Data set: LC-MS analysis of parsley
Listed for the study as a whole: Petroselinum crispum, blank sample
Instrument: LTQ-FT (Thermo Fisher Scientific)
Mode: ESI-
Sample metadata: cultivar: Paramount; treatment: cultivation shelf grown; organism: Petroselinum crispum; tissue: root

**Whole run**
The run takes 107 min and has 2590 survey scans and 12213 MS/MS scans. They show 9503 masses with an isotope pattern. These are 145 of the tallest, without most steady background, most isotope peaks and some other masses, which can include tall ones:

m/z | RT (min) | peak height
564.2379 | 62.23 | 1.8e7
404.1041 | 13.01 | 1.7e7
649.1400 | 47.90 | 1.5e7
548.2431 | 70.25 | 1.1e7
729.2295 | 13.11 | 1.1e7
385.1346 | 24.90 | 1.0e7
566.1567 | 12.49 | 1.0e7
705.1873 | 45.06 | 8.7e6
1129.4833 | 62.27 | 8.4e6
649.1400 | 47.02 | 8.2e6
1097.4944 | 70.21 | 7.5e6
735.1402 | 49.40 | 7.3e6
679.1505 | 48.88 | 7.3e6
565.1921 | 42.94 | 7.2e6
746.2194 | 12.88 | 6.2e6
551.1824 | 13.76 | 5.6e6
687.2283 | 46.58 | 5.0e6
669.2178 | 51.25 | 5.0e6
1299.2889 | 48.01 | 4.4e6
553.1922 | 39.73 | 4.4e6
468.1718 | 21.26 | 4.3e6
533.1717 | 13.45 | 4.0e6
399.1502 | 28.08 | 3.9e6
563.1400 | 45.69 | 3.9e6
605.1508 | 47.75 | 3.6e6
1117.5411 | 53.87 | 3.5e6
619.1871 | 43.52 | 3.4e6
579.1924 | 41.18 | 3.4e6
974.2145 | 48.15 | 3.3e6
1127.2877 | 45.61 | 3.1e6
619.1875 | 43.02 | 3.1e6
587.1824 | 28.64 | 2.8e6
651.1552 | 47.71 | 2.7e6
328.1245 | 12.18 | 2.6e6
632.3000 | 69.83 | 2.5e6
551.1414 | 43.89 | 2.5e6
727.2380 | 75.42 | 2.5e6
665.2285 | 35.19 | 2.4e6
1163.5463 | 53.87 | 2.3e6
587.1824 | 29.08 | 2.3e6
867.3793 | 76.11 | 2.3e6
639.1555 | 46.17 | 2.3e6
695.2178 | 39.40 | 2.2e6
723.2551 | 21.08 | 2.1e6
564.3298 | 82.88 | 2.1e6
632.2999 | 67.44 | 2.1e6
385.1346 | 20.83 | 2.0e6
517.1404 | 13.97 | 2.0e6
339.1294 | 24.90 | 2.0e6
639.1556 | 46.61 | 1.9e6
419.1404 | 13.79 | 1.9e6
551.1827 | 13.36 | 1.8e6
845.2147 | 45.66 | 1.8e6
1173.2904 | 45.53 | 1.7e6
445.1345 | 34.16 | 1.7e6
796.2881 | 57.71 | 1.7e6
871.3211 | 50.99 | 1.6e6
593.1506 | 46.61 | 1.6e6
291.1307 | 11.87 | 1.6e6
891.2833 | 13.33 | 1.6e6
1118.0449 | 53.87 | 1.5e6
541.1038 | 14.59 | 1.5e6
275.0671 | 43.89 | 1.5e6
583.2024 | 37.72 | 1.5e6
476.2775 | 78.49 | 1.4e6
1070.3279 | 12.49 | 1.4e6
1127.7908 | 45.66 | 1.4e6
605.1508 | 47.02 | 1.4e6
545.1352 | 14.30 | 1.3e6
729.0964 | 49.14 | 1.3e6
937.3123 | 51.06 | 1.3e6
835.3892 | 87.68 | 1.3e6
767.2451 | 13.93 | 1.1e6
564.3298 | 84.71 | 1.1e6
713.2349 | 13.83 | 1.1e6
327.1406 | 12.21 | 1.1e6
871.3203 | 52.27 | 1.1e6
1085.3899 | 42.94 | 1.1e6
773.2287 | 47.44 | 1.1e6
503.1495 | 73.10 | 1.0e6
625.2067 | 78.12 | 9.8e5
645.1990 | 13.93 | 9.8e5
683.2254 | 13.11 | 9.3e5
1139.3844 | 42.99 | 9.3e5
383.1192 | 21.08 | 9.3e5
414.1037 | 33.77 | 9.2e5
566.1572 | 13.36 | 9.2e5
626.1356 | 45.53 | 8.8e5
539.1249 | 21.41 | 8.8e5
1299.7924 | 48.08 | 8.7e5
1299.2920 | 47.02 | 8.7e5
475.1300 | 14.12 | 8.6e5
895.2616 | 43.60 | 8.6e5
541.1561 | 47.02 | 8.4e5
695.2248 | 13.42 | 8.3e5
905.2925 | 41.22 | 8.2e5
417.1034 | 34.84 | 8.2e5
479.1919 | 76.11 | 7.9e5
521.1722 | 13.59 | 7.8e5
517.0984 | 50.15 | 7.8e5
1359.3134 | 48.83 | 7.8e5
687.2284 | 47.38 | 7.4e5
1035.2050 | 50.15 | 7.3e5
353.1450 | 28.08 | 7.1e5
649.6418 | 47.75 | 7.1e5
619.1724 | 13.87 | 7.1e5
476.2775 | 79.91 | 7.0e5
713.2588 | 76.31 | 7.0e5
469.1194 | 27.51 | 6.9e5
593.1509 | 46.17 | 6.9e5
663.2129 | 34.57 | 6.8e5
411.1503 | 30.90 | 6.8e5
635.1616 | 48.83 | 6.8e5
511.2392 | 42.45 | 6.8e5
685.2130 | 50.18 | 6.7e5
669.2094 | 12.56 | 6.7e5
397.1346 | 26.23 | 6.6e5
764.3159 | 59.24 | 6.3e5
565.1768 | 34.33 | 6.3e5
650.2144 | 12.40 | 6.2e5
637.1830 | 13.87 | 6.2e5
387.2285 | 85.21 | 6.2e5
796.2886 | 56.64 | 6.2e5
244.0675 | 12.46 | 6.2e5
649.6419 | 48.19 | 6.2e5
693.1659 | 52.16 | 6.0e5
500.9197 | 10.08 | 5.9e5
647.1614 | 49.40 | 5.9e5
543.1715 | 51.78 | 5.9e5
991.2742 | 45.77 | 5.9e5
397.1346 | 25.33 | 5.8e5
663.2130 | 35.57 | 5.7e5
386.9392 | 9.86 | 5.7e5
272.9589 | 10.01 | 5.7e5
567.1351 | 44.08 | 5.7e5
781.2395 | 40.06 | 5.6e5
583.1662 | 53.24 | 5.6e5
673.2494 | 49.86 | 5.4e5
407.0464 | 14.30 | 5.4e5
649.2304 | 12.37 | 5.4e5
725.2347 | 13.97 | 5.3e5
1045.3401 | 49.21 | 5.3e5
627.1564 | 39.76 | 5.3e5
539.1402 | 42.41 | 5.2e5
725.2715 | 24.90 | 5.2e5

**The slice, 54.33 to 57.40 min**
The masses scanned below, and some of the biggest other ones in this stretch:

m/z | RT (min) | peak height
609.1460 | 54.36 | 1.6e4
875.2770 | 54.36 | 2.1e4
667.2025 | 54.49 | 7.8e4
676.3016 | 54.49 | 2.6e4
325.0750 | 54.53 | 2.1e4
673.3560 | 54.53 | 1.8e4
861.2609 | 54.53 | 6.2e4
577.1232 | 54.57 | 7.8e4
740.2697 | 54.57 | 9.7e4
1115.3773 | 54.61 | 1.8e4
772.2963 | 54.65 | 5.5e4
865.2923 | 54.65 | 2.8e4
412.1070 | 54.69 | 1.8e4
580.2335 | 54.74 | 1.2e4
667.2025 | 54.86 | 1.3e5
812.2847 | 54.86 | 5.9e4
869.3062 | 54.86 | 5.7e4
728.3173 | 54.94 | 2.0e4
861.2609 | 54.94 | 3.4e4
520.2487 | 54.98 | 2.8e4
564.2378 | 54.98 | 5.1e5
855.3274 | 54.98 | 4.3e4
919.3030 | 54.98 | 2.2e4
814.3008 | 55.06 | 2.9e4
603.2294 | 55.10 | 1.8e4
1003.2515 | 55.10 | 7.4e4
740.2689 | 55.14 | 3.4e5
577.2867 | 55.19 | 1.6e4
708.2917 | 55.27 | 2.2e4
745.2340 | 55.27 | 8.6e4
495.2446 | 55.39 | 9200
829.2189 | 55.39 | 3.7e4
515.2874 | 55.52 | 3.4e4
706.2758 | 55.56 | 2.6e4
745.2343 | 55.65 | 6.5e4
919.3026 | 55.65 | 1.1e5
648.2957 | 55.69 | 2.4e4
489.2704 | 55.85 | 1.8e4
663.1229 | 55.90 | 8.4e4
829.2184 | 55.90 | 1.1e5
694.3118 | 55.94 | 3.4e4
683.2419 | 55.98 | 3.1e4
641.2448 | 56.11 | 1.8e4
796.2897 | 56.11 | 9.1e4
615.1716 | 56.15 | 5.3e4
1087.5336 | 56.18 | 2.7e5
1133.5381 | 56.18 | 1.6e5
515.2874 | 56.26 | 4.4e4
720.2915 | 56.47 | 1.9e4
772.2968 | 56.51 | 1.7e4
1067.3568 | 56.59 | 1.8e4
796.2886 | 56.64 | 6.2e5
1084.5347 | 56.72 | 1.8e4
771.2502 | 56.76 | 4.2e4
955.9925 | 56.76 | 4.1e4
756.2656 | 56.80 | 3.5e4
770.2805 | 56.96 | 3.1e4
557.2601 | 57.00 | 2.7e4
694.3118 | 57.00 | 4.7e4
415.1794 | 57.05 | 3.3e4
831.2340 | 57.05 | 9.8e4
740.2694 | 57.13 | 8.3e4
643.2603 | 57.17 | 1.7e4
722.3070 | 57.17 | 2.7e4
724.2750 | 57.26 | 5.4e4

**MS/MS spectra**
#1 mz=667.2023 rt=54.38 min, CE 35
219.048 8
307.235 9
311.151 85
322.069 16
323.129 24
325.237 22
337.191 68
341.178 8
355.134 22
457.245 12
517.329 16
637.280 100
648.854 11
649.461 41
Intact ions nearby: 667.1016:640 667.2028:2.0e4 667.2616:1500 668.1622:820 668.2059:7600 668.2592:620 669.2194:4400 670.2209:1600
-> Tentative composition C34H35O14-. A better scan would help confirm this. Some main peaks are unassigned, so the spectrum may be mixed.

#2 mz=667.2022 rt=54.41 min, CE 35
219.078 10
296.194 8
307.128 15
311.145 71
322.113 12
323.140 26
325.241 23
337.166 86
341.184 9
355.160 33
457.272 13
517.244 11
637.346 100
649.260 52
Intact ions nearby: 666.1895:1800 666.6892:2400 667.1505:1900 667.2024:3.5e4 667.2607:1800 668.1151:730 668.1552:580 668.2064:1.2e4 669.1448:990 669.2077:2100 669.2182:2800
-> Tentative composition C34H35O14-. A better scan would help confirm this. Some main peaks are unassigned, so the spectrum may be mixed.

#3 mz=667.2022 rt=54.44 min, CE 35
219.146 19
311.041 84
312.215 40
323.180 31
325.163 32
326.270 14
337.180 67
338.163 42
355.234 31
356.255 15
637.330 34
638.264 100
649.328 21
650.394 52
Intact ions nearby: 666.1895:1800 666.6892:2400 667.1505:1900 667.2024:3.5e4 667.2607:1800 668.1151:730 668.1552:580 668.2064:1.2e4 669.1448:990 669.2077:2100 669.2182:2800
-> Tentative composition C34H35O14-. A better scan would help confirm this. Some main peaks are unassigned, so the spectrum may be mixed.

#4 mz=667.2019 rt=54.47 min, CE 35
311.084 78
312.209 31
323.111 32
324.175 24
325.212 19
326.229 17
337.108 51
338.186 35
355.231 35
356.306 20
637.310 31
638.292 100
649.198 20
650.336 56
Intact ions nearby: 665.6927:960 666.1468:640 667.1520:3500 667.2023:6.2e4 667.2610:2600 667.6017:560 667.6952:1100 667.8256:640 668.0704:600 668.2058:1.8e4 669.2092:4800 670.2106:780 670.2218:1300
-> Tentative composition C34H35O14-. A better scan would help confirm this.

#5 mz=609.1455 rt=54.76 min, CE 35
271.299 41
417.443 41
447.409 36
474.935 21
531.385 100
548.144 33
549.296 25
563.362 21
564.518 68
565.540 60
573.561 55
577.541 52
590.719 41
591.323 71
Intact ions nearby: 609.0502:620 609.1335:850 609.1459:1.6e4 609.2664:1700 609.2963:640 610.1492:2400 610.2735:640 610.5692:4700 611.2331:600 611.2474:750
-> Tentative composition C27H29O16-. Some main peaks are unassigned, so the spectrum may be mixed.

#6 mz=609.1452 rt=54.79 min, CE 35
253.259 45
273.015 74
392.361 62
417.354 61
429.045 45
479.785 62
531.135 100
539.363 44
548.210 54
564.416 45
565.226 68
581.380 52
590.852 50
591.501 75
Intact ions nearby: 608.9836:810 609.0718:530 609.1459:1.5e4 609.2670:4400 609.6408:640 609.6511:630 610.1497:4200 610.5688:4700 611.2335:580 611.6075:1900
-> Tentative composition C27H29O16-. Some main peaks are unassigned, so the spectrum may be mixed.

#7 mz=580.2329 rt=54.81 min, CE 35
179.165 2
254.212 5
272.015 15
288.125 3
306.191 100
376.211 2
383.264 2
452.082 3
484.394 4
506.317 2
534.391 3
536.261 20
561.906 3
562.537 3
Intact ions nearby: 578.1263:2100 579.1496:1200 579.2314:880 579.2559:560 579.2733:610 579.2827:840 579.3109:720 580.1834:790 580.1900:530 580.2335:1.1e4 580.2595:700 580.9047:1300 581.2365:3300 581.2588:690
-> Ranked ion formulas (unconfirmed): C27H38N3O9S- 0.12. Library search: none.

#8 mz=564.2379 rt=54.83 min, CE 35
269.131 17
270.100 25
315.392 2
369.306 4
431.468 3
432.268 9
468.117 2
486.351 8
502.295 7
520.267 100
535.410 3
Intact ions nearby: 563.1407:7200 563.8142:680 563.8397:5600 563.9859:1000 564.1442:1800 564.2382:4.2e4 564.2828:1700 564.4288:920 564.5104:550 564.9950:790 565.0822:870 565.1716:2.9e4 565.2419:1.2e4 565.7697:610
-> Ranked ion formulas (unconfirmed): C27H38N3O8S- 0.36. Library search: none.

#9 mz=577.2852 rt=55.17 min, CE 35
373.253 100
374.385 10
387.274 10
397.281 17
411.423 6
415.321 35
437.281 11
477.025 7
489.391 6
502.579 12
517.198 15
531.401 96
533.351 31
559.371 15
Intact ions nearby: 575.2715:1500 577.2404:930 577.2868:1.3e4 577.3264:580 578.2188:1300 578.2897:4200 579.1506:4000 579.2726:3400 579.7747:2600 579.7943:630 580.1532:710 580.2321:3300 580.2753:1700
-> Tentative composition C27H45O13-. A better scan would help confirm this. Some main peaks are unassigned, so the spectrum may be mixed.

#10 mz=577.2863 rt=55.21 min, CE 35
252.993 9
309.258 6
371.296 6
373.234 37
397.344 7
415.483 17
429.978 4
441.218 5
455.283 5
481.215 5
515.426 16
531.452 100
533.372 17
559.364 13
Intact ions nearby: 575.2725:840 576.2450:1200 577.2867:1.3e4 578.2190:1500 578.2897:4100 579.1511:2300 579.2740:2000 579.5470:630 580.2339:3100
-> Tentative composition C27H45O13-. A better scan would help confirm this. Some main peaks are unassigned, so the spectrum may be mixed.

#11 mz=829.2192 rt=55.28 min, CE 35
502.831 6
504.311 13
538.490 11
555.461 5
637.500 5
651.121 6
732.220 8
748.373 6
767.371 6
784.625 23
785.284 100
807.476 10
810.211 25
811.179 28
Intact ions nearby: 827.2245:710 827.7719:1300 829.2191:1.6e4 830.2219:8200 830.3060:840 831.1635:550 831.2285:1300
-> Tentative composition C39H41O20-. Some main peaks are unassigned, so the spectrum may be mixed.

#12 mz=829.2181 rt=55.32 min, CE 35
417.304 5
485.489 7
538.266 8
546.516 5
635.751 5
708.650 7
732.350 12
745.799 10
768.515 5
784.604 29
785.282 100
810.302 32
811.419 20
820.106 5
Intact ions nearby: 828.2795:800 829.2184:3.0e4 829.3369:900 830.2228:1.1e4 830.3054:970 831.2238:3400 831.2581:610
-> Tentative composition C39H41O20-. A better scan would help confirm this. Some main peaks are unassigned, so the spectrum may be mixed.

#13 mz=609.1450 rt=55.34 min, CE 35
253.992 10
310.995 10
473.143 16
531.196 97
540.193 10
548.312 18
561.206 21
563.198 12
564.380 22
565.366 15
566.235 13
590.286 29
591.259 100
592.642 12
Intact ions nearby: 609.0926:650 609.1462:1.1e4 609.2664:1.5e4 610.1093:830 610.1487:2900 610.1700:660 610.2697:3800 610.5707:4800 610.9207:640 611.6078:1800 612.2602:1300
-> Tentative composition C27H29O16-. Some main peaks are unassigned, so the spectrum may be mixed. The spectrum may be mixed.

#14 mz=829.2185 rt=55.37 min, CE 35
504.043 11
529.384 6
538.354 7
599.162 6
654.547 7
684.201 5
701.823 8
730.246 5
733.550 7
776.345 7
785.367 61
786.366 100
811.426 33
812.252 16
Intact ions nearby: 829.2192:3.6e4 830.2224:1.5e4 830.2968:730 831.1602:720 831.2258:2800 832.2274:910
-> Tentative composition C39H41O20-. Some main peaks are unassigned, so the spectrum may be mixed.

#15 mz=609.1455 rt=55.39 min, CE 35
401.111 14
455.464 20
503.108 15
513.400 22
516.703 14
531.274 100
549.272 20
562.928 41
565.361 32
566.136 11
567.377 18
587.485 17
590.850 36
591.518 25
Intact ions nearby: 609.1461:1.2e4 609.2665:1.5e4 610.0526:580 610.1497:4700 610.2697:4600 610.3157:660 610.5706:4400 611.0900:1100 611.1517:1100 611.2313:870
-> Composition C27H29O16-; not identified further. Some main peaks are unassigned, so the spectrum may be mixed. The spectrum may be mixed.

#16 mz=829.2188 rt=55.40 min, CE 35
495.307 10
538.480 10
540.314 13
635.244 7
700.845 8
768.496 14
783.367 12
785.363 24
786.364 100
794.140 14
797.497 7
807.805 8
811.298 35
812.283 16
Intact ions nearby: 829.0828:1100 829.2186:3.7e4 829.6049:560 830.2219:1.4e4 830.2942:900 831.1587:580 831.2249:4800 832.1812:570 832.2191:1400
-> Tentative composition C39H41O20-. Some main peaks are unassigned, so the spectrum may be mixed.

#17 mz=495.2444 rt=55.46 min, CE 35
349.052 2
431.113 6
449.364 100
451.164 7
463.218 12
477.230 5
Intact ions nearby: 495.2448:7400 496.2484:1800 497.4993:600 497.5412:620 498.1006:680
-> Tentative composition C22H39O12-. Some main peaks are unassigned, so the spectrum may be mixed.

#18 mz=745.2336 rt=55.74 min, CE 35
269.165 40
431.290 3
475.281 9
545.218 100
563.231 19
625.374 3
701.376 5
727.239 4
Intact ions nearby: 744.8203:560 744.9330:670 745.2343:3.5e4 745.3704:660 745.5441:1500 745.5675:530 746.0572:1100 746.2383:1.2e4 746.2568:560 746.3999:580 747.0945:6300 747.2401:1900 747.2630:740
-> Ranked ion formulas (unconfirmed): C30H42N4O16P- 0.11. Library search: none.

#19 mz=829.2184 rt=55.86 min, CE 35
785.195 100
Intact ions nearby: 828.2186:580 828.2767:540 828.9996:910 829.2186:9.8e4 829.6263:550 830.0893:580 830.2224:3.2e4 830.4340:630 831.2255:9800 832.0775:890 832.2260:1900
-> Tentative composition C39H41O20-. A better scan would help confirm this. Estimated probability 0.88.
Peaks: 785.195 C37H37O19- (loss of C2H4O)

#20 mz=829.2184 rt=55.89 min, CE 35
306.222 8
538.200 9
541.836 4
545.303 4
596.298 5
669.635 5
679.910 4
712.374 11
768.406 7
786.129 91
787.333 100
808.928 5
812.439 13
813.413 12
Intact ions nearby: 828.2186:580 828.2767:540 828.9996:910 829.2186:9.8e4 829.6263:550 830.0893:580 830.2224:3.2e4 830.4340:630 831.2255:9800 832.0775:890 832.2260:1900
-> Tentative composition C39H41O20-. A better scan would help confirm this. Some main peaks are unassigned, so the spectrum may be mixed.

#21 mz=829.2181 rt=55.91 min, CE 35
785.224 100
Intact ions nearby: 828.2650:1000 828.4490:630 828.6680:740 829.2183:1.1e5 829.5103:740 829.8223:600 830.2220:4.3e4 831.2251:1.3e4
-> Tentative composition C39H41O20-. A better scan would help confirm this.

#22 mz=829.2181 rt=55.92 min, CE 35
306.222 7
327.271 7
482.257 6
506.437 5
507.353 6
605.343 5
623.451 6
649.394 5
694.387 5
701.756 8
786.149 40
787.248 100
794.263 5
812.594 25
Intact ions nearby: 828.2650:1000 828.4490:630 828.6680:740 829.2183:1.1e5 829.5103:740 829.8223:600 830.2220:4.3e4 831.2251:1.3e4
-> Tentative composition C39H41O20-. A better scan would help confirm this. Some main peaks are unassigned, so the spectrum may be mixed.

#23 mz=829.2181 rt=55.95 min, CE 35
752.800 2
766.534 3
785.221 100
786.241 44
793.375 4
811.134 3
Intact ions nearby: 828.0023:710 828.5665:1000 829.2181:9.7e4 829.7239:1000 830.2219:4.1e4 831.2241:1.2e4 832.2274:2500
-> Tentative composition C39H41O20-. A better scan would help confirm this.

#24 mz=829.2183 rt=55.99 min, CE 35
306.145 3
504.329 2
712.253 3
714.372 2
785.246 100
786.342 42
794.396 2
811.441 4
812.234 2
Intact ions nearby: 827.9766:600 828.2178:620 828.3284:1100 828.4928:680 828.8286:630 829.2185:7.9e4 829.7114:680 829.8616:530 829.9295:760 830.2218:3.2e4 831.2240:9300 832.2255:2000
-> Tentative composition C39H41O20-. A better scan would help confirm this. Some main peaks are unassigned, so the spectrum may be mixed.

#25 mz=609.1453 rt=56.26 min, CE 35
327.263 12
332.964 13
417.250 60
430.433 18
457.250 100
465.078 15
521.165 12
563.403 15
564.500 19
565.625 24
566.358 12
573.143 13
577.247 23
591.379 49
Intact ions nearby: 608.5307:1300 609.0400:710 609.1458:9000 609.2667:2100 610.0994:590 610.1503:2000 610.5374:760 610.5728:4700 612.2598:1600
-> Tentative composition C27H29O16-. Some main peaks are unassigned, so the spectrum may be mixed.

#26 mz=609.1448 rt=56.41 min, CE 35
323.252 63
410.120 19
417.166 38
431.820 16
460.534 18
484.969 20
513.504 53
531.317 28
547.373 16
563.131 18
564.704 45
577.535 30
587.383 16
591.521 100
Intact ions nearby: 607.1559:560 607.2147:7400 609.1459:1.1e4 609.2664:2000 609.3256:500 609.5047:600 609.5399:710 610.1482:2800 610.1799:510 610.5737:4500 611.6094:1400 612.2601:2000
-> Tentative composition C27H29O16-. Some main peaks are unassigned, so the spectrum may be mixed.

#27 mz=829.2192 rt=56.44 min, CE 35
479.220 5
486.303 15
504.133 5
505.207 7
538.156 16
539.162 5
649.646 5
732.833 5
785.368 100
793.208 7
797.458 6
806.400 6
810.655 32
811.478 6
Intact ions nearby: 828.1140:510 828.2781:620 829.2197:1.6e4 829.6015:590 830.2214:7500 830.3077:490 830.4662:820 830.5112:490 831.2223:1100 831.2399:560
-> Tentative composition C39H41O20-. Some main peaks are unassigned, so the spectrum may be mixed.

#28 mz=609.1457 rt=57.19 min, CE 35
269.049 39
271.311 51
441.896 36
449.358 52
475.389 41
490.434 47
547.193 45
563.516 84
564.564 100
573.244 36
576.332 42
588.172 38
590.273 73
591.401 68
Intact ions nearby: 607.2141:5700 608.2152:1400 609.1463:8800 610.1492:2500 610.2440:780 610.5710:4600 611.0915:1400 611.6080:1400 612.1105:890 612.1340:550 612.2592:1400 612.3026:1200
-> Tentative composition C27H29O16-. Some main peaks are unassigned, so the spectrum may be mixed.

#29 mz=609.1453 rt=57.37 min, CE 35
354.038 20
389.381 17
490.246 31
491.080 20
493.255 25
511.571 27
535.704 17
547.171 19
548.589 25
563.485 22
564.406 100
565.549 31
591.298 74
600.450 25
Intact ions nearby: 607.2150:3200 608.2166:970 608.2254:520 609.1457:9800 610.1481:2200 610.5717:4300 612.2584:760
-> Tentative composition C27H29O16-. Some main peaks are unassigned, so the spectrum may be mixed.

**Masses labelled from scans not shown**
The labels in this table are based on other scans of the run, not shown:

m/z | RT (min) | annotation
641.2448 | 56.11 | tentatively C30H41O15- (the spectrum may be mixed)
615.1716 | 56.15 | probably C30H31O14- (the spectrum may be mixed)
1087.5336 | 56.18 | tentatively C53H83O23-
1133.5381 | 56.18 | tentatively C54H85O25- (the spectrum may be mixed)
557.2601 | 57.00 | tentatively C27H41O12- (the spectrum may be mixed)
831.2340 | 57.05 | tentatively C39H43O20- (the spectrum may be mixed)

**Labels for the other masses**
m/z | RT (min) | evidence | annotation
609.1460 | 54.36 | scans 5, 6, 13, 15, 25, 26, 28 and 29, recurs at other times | tentatively C27H29O16- (the spectrum may be mixed) (perhaps background, or a peak's tail)
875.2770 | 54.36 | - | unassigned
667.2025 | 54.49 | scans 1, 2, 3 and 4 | tentatively C34H35O14- (the spectrum may be mixed)
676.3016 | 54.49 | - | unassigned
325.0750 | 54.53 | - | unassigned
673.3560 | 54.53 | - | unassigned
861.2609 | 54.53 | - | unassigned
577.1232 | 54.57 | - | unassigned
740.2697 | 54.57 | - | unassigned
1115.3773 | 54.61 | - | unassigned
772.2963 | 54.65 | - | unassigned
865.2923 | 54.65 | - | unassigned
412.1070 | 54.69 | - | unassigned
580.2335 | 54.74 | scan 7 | unassigned
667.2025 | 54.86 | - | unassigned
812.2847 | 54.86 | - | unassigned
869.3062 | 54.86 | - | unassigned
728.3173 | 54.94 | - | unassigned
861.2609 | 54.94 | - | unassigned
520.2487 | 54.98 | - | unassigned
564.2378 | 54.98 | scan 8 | unassigned
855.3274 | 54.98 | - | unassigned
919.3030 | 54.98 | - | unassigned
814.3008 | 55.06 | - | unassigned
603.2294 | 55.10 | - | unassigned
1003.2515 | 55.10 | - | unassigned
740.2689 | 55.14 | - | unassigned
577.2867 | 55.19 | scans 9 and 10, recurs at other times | tentatively C27H45O13- (the spectrum may be mixed) (perhaps background, or a peak's tail)
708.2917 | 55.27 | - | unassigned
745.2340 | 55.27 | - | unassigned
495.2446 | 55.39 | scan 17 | tentatively C22H39O12- (the spectrum may be mixed)
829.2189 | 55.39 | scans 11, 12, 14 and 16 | tentatively C39H41O20- (the spectrum may be mixed)
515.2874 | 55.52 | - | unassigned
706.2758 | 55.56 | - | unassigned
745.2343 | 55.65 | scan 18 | unassigned
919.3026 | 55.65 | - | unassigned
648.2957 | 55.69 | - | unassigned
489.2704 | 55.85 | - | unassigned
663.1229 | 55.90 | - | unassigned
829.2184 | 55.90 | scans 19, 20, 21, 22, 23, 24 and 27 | tentatively C39H41O20-
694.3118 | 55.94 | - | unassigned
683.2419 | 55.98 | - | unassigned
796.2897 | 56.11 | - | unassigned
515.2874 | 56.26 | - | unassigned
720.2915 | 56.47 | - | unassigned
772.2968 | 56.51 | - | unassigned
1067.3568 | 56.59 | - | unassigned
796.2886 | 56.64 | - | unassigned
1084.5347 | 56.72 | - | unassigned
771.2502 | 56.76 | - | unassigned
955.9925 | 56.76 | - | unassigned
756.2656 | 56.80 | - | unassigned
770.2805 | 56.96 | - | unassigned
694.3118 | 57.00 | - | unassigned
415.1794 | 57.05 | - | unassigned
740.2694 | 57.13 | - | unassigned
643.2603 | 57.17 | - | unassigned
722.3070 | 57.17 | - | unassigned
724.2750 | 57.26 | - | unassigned